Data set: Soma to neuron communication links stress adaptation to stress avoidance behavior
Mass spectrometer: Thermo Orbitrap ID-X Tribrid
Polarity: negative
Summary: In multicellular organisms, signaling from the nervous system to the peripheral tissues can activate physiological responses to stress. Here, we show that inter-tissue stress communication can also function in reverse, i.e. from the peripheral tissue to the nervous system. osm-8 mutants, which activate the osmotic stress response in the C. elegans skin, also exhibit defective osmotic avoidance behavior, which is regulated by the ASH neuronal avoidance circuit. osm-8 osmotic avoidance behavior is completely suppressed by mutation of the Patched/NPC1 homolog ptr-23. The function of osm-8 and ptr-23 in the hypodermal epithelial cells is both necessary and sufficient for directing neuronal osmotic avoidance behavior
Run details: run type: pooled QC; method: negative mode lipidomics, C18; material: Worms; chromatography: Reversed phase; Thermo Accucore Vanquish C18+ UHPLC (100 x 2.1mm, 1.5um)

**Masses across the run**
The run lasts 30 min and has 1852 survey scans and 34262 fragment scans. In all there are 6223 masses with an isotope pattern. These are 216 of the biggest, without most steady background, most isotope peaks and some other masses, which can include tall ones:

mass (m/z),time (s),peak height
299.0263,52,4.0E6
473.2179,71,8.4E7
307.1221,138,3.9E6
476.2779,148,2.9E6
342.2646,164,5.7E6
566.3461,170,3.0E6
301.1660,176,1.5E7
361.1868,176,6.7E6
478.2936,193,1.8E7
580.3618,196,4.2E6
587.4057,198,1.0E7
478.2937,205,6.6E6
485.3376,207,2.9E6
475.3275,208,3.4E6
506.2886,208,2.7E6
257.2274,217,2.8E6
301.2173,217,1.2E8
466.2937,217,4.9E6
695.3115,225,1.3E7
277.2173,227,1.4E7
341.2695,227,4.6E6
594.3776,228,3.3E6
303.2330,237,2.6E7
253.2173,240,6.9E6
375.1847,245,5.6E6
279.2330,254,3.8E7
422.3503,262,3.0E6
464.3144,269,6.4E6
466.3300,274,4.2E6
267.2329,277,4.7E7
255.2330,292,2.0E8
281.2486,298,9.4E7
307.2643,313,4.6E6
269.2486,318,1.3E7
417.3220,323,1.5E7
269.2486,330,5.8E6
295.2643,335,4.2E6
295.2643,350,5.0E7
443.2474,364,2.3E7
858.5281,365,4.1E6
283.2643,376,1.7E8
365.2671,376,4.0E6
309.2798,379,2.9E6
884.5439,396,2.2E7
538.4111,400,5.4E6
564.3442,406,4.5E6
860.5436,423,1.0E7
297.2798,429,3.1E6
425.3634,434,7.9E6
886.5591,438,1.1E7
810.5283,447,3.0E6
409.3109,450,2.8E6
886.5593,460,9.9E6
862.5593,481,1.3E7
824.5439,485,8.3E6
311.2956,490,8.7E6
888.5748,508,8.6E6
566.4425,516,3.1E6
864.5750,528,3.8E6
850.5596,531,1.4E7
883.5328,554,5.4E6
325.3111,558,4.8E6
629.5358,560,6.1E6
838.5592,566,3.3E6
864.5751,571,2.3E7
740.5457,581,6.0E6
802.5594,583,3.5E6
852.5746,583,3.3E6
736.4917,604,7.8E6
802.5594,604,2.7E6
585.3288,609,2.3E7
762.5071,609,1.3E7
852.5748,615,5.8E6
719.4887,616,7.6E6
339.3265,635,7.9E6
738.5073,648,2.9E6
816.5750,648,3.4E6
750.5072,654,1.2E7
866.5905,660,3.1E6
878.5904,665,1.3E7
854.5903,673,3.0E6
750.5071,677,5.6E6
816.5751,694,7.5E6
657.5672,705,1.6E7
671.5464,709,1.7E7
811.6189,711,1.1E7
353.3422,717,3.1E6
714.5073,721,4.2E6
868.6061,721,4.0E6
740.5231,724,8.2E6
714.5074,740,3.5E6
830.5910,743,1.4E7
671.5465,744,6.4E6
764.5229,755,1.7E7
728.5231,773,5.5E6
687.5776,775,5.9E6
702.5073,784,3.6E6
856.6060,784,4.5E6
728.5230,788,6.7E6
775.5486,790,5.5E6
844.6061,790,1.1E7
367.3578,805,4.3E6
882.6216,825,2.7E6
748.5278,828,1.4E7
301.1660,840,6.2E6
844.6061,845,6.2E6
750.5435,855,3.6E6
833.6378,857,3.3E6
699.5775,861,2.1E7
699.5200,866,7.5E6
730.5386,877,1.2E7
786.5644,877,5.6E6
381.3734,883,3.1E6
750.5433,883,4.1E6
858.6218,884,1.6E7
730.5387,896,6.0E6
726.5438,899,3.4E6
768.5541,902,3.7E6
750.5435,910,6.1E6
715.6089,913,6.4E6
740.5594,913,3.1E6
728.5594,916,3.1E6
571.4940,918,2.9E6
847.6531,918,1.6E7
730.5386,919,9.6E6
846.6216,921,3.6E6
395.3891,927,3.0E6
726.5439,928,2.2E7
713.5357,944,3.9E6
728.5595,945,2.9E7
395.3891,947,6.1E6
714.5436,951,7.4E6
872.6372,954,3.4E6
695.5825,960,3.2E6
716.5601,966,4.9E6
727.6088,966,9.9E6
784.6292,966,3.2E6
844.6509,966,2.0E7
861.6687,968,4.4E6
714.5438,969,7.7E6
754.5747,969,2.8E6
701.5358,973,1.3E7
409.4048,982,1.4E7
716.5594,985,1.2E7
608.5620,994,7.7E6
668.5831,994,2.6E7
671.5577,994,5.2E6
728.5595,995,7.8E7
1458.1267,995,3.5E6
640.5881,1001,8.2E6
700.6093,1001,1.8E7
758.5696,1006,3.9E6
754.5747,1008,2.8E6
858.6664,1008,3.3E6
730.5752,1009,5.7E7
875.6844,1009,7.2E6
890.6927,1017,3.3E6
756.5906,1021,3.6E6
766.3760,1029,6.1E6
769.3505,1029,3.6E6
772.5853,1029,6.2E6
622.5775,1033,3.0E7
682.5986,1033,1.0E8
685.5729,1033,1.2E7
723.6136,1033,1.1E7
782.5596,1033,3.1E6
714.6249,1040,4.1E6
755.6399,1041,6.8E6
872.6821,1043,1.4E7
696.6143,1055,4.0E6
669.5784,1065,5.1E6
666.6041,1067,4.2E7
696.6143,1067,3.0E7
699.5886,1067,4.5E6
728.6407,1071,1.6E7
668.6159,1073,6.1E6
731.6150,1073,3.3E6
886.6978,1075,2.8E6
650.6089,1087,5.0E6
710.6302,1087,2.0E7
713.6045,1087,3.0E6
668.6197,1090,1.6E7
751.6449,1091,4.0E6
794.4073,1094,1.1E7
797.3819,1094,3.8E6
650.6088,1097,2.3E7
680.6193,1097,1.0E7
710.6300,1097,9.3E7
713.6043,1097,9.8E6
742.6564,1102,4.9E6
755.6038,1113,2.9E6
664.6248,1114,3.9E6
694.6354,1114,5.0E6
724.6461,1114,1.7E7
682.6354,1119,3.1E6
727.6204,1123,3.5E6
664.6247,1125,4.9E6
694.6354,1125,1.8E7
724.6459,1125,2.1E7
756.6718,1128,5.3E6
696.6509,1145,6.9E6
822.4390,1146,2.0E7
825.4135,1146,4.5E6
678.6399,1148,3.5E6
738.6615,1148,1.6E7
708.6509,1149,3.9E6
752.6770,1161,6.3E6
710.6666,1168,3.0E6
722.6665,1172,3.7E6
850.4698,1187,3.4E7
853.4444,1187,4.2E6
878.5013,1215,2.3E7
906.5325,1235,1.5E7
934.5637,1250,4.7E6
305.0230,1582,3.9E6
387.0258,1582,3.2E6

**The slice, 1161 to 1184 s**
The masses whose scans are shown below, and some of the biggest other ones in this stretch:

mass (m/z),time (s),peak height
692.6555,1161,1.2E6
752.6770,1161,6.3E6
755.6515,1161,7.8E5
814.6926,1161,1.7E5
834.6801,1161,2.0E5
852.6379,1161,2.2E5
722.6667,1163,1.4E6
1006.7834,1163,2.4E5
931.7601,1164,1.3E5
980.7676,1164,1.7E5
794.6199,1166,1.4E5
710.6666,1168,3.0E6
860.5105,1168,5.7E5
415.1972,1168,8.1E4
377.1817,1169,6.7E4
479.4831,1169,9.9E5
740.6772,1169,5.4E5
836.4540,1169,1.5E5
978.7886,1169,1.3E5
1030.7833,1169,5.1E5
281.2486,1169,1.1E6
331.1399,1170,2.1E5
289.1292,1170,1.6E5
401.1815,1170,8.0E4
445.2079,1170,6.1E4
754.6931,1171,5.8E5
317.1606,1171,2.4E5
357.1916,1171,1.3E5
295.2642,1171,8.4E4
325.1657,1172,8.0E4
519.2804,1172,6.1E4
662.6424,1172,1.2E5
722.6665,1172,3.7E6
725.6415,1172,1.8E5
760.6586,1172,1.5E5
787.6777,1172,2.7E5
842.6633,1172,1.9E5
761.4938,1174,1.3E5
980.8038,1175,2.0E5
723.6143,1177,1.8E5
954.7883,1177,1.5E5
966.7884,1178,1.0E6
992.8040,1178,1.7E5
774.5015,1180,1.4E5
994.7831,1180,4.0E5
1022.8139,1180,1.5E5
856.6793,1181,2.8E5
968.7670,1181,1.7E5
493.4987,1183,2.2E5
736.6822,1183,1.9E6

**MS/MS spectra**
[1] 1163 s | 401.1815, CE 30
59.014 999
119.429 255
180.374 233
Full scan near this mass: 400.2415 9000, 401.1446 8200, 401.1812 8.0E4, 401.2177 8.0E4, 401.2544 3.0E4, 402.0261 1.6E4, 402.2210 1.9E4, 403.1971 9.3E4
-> Ion formula C19H29O9-; adduct and structure open. This scan alone may not settle the call. Confidence 0.94. The spectrum may be mixed.
Peaks: 59.014 C2H3O2-

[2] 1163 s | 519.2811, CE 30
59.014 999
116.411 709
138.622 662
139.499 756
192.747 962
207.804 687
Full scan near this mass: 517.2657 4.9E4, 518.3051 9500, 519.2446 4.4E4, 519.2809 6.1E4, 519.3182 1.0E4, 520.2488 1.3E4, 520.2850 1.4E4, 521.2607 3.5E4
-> Best ion formula, uncertain: C25H43O11-. Another ion of the same compound would help confirm this. Much of the strong signal is not assigned to this ion.

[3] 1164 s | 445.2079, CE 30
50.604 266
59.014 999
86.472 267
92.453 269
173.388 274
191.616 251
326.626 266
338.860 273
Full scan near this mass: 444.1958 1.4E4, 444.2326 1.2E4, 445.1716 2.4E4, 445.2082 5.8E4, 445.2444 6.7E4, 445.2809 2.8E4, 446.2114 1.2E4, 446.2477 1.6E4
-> Best ion formula, uncertain: C21H33O10-. This scan alone may not settle the call. Much of the strong signal is not assigned to this ion. The spectrum may be mixed.

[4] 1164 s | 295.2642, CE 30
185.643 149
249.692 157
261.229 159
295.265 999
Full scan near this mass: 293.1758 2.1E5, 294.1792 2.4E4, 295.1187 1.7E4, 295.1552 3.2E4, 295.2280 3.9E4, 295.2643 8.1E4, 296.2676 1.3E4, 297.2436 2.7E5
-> Ion formula C19H35O2-; adduct and structure open. May be an in-source fragment. The spectrum may be mixed.

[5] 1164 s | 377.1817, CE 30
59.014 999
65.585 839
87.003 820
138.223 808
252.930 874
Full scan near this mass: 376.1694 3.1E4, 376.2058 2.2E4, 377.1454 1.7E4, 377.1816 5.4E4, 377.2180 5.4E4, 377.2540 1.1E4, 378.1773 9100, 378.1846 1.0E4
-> Best ion formula, uncertain: C17H29O9-. This scan alone may not settle the call. Much of the strong signal is not assigned to this ion. The spectrum may be mixed.

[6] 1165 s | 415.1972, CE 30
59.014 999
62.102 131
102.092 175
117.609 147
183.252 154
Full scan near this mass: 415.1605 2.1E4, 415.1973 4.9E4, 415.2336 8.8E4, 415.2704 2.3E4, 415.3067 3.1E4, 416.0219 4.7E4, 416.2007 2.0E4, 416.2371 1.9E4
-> Ion formula C20H31O9-; adduct and structure open. This scan alone may not settle the call. Confidence 0.94. The spectrum may be mixed.
Peaks: 59.014 C2H3O2-

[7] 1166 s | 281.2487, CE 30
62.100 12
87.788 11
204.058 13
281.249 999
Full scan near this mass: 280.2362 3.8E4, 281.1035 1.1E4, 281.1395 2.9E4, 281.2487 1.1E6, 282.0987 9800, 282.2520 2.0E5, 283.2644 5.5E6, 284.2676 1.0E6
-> Best ion formula, uncertain: C18H33O2-. This scan alone may not settle the call.

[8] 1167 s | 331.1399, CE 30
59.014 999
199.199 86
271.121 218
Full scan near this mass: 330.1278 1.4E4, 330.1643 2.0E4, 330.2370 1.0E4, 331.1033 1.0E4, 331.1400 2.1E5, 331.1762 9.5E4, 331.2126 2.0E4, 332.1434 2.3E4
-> Best ion formula, uncertain: C15H23O8-. Confidence 0.64.
Peaks: 59.014 C2H3O2-

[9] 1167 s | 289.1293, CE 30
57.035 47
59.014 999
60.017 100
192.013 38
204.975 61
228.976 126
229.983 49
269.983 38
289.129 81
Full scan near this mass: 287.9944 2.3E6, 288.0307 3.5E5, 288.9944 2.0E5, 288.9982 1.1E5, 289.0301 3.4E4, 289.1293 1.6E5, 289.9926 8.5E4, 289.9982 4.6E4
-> Best ion formula, uncertain: C13H21O7-. Another ion of the same compound would help confirm this. Confidence 0.83. The spectrum may be mixed.
Peaks: 57.035 C3H5O- | 59.014 C2H3O2- | 289.129 C13H21O7- precursor

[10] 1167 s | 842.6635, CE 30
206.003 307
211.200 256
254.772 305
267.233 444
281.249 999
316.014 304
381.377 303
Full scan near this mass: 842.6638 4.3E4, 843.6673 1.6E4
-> C48H93NO8P-; most likely C48H94NO8P as [M-H]-. No structure assigned.

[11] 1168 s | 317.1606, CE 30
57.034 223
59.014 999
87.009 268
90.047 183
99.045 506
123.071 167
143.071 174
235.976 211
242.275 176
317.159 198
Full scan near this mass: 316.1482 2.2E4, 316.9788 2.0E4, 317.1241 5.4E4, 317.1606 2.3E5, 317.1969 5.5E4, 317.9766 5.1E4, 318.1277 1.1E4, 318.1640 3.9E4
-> Best ion formula, uncertain: C15H25O7-. Confidence 0.84.
Peaks: 57.034 C3H5O- | 59.014 C2H3O2- | 87.009 C3H3O3- | 90.047 C7H6-• | 99.045 C5H7O2- | 143.071 C7H11O3- loss of C8H14O4 | 317.159 C15H25O7- precursor

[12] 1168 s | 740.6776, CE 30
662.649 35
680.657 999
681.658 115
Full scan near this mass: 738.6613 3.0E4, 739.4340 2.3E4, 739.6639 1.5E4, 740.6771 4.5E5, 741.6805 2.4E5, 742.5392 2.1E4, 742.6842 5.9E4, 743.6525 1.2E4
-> C45H90NO6-; most likely C43H87NO4 as [M+CH3COO]-. No structure assigned. Confidence 0.99. Class: Sphingolipids.
Peaks: 680.657 C43H86NO4- loss of C2H4O2

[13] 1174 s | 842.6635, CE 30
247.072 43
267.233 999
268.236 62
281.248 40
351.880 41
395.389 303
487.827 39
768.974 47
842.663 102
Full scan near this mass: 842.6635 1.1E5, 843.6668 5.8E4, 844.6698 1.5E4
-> C48H93NO8P-; most likely C48H94NO8P as [M-H]-. No structure assigned. Confidence 0.99.
Peaks: 267.233 C17H31O2- | 281.248 C18H33O2- | 395.389 C26H51O2- | 842.663 C48H93NO8P- precursor

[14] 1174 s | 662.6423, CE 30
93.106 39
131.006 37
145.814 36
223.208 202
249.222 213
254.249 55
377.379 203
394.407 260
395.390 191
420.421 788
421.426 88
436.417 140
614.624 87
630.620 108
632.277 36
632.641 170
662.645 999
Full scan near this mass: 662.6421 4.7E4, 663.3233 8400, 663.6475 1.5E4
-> C43H84NO3-; most likely C43H85NO3 as [M-H]-. No structure assigned. Confidence 0.96.
Peaks: 223.208 C15H27O- | 249.222 C17H29O- | 254.249 C16H32NO- | 377.379 C26H49O- | 395.390 C26H51O2- | 420.421 C28H54NO- | 436.417 C28H54NO2- | 614.624 C42H80NO- loss of CH4O2 | 630.620 C42H80NO2- loss of CH4O | 662.645 C43H84NO3- precursor

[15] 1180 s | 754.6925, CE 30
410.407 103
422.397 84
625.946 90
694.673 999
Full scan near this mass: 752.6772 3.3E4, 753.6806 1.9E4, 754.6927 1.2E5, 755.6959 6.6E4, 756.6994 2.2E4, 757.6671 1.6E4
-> Ion formula C46H92NO6-; adduct and structure open. This scan alone may not settle the call. Confidence 0.95.
Peaks: 694.673 C44H88NO4- loss of C2H4O2

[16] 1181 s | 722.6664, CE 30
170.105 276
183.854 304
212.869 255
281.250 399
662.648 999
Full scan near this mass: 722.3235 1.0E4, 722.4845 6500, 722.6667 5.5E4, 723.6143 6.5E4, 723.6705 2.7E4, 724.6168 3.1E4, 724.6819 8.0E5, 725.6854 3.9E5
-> Ion formula C45H88NO5-; adduct and structure open.

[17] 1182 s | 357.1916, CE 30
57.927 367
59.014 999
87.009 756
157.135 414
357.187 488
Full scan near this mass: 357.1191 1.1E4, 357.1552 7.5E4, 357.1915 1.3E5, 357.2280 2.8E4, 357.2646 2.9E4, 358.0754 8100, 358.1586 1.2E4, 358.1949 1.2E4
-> Best ion formula, uncertain: C18H29O7-. Confidence 0.72. The spectrum may be mixed.
Peaks: 59.014 C2H3O2- | 87.009 C3H3O3-

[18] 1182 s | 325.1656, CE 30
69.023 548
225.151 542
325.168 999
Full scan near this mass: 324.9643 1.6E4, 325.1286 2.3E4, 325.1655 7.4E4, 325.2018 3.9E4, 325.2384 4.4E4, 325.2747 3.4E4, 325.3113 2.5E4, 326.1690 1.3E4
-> Best ion formula, uncertain: C17H25O6-. This scan alone may not settle the call. The spectrum may be mixed.

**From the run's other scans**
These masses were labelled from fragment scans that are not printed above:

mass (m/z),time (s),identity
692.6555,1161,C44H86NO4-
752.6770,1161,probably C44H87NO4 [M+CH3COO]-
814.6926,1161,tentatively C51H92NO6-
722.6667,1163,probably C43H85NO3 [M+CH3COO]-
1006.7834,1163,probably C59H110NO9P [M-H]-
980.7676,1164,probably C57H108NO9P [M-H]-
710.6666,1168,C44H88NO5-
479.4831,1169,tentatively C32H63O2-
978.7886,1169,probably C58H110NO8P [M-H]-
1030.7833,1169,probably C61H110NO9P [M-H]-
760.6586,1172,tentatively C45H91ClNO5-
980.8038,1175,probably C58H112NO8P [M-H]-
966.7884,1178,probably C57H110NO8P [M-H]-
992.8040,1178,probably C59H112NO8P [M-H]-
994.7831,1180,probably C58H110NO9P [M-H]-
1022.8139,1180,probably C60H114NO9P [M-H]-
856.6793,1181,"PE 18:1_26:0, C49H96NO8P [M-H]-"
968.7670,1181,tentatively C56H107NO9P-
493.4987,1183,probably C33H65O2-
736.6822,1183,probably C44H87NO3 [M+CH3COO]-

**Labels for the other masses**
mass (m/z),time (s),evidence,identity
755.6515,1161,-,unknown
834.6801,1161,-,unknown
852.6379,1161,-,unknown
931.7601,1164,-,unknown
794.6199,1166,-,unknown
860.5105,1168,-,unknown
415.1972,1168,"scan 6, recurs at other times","probably C20H31O9- (the spectrum may be mixed) (perhaps background, or a peak's tail)"
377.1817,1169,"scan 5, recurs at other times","tentatively C17H29O9- (the spectrum may be mixed) (perhaps background, or a peak's tail)"
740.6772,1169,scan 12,probably C43H87NO4 [M+CH3COO]-
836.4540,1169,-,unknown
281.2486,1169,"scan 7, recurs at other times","tentatively C18H33O2- (perhaps background, or a peak's tail)"
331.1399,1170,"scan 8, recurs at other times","tentatively C15H23O8- (perhaps background, or a peak's tail)"
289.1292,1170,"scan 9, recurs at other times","tentatively C13H21O7- (the spectrum may be mixed) (perhaps background, or a peak's tail)"
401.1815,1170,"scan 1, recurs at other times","probably C19H29O9- (the spectrum may be mixed) (perhaps background, or a peak's tail)"
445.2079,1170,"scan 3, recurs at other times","tentatively C21H33O10- (the spectrum may be mixed) (perhaps background, or a peak's tail)"
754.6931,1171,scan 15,probably C46H92NO6-
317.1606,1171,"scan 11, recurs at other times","tentatively C15H25O7- (perhaps background, or a peak's tail)"
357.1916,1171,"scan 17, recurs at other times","tentatively C18H29O7- (the spectrum may be mixed) (perhaps background, or a peak's tail)"
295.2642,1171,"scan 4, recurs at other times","probably C19H35O2- (the spectrum may be mixed) (perhaps background, or a peak's tail)"
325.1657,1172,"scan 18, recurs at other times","tentatively C17H25O6- (the spectrum may be mixed) (perhaps background, or a peak's tail)"
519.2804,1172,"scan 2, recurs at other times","tentatively C25H43O11- (the spectrum may be mixed) (perhaps background, or a peak's tail)"
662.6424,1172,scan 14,probably C43H85NO3 [M-H]-
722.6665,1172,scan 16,probably C45H88NO5-
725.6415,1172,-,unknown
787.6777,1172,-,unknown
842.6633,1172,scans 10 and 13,probably C48H94NO8P [M-H]-
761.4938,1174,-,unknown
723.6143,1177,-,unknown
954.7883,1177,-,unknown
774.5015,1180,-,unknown